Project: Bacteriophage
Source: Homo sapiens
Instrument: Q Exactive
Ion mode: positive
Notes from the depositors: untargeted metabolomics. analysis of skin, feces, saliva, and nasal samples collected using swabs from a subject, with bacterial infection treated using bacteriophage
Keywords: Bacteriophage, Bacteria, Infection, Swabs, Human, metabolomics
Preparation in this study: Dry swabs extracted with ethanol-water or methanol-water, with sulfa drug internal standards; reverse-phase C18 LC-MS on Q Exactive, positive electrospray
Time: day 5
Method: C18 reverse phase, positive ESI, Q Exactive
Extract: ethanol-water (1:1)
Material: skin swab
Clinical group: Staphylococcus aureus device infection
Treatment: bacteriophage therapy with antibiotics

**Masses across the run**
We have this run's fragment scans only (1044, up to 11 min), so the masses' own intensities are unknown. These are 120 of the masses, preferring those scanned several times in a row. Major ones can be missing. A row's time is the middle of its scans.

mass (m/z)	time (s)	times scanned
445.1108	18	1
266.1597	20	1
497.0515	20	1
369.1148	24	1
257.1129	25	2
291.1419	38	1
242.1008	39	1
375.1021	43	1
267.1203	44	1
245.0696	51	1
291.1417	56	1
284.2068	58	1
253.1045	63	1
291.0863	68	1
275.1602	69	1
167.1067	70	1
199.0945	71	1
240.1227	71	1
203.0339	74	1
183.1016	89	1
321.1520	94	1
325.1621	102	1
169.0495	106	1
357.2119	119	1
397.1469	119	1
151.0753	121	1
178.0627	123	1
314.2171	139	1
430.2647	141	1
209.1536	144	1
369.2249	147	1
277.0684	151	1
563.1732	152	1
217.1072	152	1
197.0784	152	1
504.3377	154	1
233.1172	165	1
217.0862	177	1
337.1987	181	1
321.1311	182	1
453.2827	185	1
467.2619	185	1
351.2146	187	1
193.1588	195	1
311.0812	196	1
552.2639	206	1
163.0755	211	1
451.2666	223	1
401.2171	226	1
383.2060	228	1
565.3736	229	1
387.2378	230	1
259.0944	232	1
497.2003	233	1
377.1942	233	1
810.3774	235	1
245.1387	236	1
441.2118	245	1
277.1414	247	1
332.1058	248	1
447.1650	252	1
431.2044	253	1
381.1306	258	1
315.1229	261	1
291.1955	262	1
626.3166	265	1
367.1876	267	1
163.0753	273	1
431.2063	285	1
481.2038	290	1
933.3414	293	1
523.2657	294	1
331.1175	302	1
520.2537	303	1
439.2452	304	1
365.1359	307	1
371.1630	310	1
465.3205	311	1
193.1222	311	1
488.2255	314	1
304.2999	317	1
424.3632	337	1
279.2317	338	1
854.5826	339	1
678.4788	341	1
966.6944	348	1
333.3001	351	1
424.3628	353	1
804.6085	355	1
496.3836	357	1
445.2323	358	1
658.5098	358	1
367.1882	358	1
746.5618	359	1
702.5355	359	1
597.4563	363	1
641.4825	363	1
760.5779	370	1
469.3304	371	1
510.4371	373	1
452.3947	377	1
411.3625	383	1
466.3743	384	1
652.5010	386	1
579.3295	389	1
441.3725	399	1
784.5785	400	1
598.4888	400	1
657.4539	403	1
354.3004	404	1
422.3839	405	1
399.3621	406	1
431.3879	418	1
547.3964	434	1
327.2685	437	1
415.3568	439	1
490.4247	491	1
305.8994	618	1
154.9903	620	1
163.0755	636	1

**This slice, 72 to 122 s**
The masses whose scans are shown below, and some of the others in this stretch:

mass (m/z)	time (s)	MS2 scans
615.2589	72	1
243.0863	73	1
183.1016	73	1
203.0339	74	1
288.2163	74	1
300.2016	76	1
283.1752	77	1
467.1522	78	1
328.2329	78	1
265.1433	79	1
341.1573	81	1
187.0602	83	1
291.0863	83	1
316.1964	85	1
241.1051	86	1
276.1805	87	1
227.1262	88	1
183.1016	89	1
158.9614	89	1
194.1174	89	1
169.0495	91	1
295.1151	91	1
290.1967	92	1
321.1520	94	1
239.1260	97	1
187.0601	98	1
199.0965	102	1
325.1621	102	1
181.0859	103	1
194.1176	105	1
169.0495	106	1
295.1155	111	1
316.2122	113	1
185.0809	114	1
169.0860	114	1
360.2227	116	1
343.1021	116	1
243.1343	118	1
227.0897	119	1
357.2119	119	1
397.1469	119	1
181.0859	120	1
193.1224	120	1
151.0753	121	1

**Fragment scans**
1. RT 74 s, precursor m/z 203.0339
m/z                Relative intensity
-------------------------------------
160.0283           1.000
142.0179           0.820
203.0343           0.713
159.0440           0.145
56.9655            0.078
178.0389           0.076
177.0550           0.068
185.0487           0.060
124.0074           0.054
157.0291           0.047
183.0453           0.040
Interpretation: Likely calcium adduct ion: CaC5H11N2O4+. Confidence 0.81.

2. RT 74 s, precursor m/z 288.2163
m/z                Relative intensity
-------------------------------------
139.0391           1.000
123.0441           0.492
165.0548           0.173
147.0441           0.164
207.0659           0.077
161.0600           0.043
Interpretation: Not annotated.

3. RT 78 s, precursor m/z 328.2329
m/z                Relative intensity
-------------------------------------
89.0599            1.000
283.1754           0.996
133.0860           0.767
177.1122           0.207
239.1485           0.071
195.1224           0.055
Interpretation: Neutral losses: C2H7N to 283.1754. Assigned product ions: 283.1754 C12H27O7+, 133.0860 C6H13O3+, 89.0599 C4H9O2+. [M+NH4]+ of C14H30O7; best candidate, uncertain: CCOCCOCCOCCOCCOCCOCCO. Confidence 0.63.
Chance of each structure for C14H30O7 [M+NH4]+:
  CCOCCOCCOCCOCCOCCOCCO (63%)
  not listed (37%)

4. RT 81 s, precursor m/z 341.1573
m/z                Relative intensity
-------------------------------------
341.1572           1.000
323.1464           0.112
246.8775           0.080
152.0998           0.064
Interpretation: Neutral losses: H2O to 323.1464. Best ion formula, uncertain: C15H26NaO7+.

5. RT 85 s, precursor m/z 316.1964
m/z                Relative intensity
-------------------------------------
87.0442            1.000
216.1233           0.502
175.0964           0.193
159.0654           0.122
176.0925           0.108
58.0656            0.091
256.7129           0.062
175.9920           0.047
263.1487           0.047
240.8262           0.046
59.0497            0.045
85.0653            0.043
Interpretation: Best ion formula, uncertain: C12H30NO8+. Another ion of the same compound would help confirm this. Confidence 0.77.

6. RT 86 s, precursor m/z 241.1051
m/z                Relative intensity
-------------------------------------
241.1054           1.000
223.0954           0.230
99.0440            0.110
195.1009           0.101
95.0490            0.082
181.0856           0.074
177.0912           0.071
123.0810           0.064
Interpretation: Neutral losses: H2O to 223.0954, CH2O2 to 195.1009. The ion is C10H18NaO5+. A better scan would help confirm this.

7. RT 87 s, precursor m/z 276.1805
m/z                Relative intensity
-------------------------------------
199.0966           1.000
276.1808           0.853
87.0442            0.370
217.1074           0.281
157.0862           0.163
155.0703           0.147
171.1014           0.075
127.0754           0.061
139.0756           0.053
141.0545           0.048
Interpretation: Neutral losses: C3H9N to 217.1074. Fragment formulas: 217.1074 C10H17O5+, 199.0966 C10H15O4+, 171.1014 C9H15O3+, 157.0862 C8H13O3+, 127.0754 C7H11O2+, 87.0442 C4H7O2+. C13H26NO5+; most likely C13H26NO5 as [M]+. No structure assigned. Confidence 0.71.
Chance of each structure for C13H26NO5 [M]+:
  C[N+](C)(C)CCOC(=O)CC(O)CCCCC(=O)O (in silico) (13%)
  not listed (87%)

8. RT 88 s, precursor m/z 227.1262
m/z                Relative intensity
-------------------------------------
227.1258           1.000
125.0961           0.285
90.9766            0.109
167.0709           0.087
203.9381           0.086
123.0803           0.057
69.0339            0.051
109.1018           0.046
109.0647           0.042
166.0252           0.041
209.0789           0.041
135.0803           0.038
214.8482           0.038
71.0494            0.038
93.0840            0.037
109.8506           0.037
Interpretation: Low-mass fragments fit 135.0803 C9H11O+, 125.0961 C8H13O+, 123.0803 C8H11O+, 109.0647 C7H9O+, 69.0339 C4H5O+.

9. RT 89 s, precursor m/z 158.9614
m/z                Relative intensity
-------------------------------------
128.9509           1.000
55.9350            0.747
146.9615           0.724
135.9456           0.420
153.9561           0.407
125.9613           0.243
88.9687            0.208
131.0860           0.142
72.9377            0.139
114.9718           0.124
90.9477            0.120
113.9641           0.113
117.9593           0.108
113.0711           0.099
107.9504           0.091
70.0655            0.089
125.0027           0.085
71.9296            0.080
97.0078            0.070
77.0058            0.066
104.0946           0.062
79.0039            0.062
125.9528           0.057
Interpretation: Reads as salt cluster ion. Confidence 0.80.

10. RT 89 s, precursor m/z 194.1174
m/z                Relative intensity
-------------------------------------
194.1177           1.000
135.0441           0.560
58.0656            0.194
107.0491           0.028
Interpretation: Neutral losses: C3H9N to 135.0441. Fragments: 135.0441 C8H7O2+, 107.0491 C7H7O+, 58.0656 C3H8N+. C11H16NO2+; most likely C11H16NO2 as [M]+. No structure assigned. Confidence 0.88.
Chance of each structure for C11H16NO2 [M]+:
  (4-carboxyphenyl)methyl-trimethylazanium, C[N+](C)(C)Cc1ccc(C(=O)O)cc1 (52%)
  (3-carboxyphenyl)methyl-trimethylazanium, C[N+](C)(C)Cc1cccc(C(=O)O)c1 (6%)
  not listed (42%)

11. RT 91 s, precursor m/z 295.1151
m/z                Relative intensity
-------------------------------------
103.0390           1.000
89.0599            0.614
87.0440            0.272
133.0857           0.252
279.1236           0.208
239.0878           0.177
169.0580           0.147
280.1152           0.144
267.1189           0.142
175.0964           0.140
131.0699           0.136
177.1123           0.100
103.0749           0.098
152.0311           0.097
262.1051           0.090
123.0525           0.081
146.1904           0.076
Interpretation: Low-mass fragments fit 133.0857 C6H13O3+, 131.0699 C6H11O3+, 103.0390 C4H7O3+, 89.0599 C4H9O2+, 87.0440 C4H7O2+. Often a marker: 133.0857 (polyethylene glycol unit), 89.0599 (polyethylene glycol unit); isomers are possible. Formula candidates: C13H18F3O4+, score 0.16; C13H20NaO6+, score 0.09.

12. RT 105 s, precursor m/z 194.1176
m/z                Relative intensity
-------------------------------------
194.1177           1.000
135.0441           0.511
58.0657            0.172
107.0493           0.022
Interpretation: Neutral losses: C3H9N to 135.0441. Assigned ions: 135.0441 C8H7O2+, 107.0493 C7H7O+, 58.0657 C3H8N+. C11H16NO2+; most likely C11H16NO2 as [M]+. No structure assigned. Confidence 0.88.
Chance of each structure for C11H16NO2 [M]+:
  (4-carboxyphenyl)methyl-trimethylazanium, C[N+](C)(C)Cc1ccc(C(=O)O)cc1 (52%)
  (3-carboxyphenyl)methyl-trimethylazanium, C[N+](C)(C)Cc1cccc(C(=O)O)c1 (6%)
  not listed (42%)

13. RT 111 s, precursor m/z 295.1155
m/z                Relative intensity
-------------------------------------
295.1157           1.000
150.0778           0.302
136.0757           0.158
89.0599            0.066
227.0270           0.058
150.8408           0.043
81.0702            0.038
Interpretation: Best ion formula, uncertain: C13H20NaO6+. Another ion of the same compound would help confirm this.

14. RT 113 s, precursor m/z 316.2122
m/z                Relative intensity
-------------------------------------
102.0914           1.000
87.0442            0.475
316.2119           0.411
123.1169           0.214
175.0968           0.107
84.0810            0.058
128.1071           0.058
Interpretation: Assigned product ions: 175.0968 C8H15O4+, 128.1071 C7H14NO+, 123.1169 C9H15+, 102.0914 C5H12NO+, 87.0442 C4H7O2+, 84.0810 C5H10N+. C16H30NO5+; most likely C16H29NO5 as [M+H]+. No structure assigned. Confidence 0.81.
Chance of each structure for C16H29NO5 [M+H]+:
  COC(=O)CCC(=O)OCCN1C(C)(C)CC(O)CC1(C)C (20%)
  CC1(C)CC(OC(=O)CCCC(=O)O)CC(C)(C)N1CCO (in silico) (10%)
  not listed (70%)

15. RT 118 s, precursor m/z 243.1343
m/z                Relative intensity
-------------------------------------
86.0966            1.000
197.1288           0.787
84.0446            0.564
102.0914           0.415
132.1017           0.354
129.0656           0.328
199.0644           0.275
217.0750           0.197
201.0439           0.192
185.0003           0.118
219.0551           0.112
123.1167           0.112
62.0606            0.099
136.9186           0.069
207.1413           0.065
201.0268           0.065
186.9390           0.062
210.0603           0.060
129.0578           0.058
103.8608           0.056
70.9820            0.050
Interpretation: The ion is C11H19N2O4+. Confidence 1.00.
Chance of each structure:
  Pyroglutamylleucine, CC(C)CC(NC(=O)C1CCC(=O)N1)C(=O)O as [M+H]+ (22%)
  CC(C)CC1NC(=O)C(CCC(=O)O)NC1=O as [M+H]+ (11%)
  Glu-Leu, CC(C)CC(NC(=O)C(N)CCC(=O)O)C(=O)O as [M+H-H2O]+ (6%)
  PyroglutamylIsoleucine, CCC(C)C(NC(=O)C1CCC(=O)N1)C(=O)O as [M+H]+ (4%)
  not listed (57%)

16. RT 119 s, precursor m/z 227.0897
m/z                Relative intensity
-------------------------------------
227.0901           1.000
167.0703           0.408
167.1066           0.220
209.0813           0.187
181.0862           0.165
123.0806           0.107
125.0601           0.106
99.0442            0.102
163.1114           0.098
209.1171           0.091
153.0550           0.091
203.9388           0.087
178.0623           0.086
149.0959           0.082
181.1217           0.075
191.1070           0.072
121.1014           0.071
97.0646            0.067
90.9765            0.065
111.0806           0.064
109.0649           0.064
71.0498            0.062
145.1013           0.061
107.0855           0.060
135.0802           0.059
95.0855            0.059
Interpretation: Best ion formula, uncertain: C9H16NaO5+. The call may need more than this one scan. Confidence 0.56.

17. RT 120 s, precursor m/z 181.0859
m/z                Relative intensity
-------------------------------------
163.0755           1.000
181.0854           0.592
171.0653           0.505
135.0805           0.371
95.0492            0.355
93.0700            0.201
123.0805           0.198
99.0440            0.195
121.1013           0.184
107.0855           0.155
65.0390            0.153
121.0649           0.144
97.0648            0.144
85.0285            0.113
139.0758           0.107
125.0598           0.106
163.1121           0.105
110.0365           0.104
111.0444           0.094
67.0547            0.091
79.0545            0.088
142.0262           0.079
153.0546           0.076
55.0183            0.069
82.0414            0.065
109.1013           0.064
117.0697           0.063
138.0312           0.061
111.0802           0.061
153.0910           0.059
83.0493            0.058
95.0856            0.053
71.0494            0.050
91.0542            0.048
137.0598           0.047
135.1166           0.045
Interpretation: Assigned ions: 163.0755 C10H11O2+, 135.0805 C9H11O+, 95.0492 C6H7O+. The ion is C10H13O3+. Confidence 1.00.

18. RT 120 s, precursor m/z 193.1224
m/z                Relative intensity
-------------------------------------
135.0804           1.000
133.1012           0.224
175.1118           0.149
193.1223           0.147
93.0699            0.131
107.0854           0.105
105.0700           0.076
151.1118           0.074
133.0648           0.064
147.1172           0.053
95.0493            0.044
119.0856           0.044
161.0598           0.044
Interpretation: Peaks explained: 175.1118 C12H15O+, 135.0804 C9H11O+, 133.1012 C10H13+, 107.0854 C8H11+, 105.0700 C8H9+, 93.0699 C7H9+. The ion is C12H17O2+. Confidence 1.00.

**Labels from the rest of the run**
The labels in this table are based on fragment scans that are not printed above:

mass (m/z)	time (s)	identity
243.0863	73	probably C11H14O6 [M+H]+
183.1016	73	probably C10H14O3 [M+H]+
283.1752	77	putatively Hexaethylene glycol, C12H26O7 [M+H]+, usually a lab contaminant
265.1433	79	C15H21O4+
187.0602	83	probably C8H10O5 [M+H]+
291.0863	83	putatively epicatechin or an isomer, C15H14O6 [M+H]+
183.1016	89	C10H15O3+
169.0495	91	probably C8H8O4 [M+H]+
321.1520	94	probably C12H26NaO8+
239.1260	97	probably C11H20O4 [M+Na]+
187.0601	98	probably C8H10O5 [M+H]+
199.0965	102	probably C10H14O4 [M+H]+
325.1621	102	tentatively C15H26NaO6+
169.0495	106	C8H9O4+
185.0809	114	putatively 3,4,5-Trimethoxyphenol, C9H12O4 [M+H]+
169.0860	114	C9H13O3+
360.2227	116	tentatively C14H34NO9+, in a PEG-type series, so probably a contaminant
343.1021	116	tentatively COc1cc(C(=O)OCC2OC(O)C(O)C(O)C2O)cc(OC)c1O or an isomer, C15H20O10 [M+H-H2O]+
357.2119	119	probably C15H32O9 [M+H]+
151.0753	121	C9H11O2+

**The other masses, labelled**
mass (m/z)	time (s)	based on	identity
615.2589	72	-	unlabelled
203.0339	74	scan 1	probably a calcium adduct ion
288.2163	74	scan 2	unlabelled
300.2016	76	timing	probably [M+NH4]+ of the molecule that gives 283.1752 (putatively Hexaethylene glycol), usually a lab contaminant
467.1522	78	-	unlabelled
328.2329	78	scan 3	tentatively CCOCCOCCOCCOCCOCCOCCO, C14H30O7 [M+NH4]+, usually a lab contaminant
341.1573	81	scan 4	tentatively C15H26NaO7+
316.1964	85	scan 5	tentatively C12H30NO8+
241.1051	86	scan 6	probably C10H18NaO5+
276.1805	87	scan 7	probably C13H26NO5 [M]+
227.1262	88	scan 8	unlabelled
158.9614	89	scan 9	probably a salt cluster ion
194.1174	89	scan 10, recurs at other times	probably C11H16NO2 [M]+ (perhaps background, or a peak's tail)
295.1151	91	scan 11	unlabelled
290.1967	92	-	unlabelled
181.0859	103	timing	probably [M+H-H2O]+ of the molecule that gives 199.0965 (C10H14O4)
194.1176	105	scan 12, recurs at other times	probably C11H16NO2 [M]+ (perhaps background, or a peak's tail)
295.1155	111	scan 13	tentatively C13H20NaO6+
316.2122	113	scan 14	probably C16H29NO5 [M+H]+
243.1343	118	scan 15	C11H19N2O4+
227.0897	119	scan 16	tentatively C9H16NaO5+
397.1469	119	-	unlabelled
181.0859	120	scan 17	C10H13O3+
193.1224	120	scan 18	C12H17O2+

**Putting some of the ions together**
- At 77 s, 2 masses probably come from one molecule, putatively Hexaethylene glycol (C12H26O7), usually a lab contaminant: 283.1752 [M+H]+ and 300.2016 [M+NH4]+.
- At 102 s, 2 masses probably come from one molecule, C10H14O4: 199.0965 [M+H]+ and 181.0859 [M+H-H2O]+.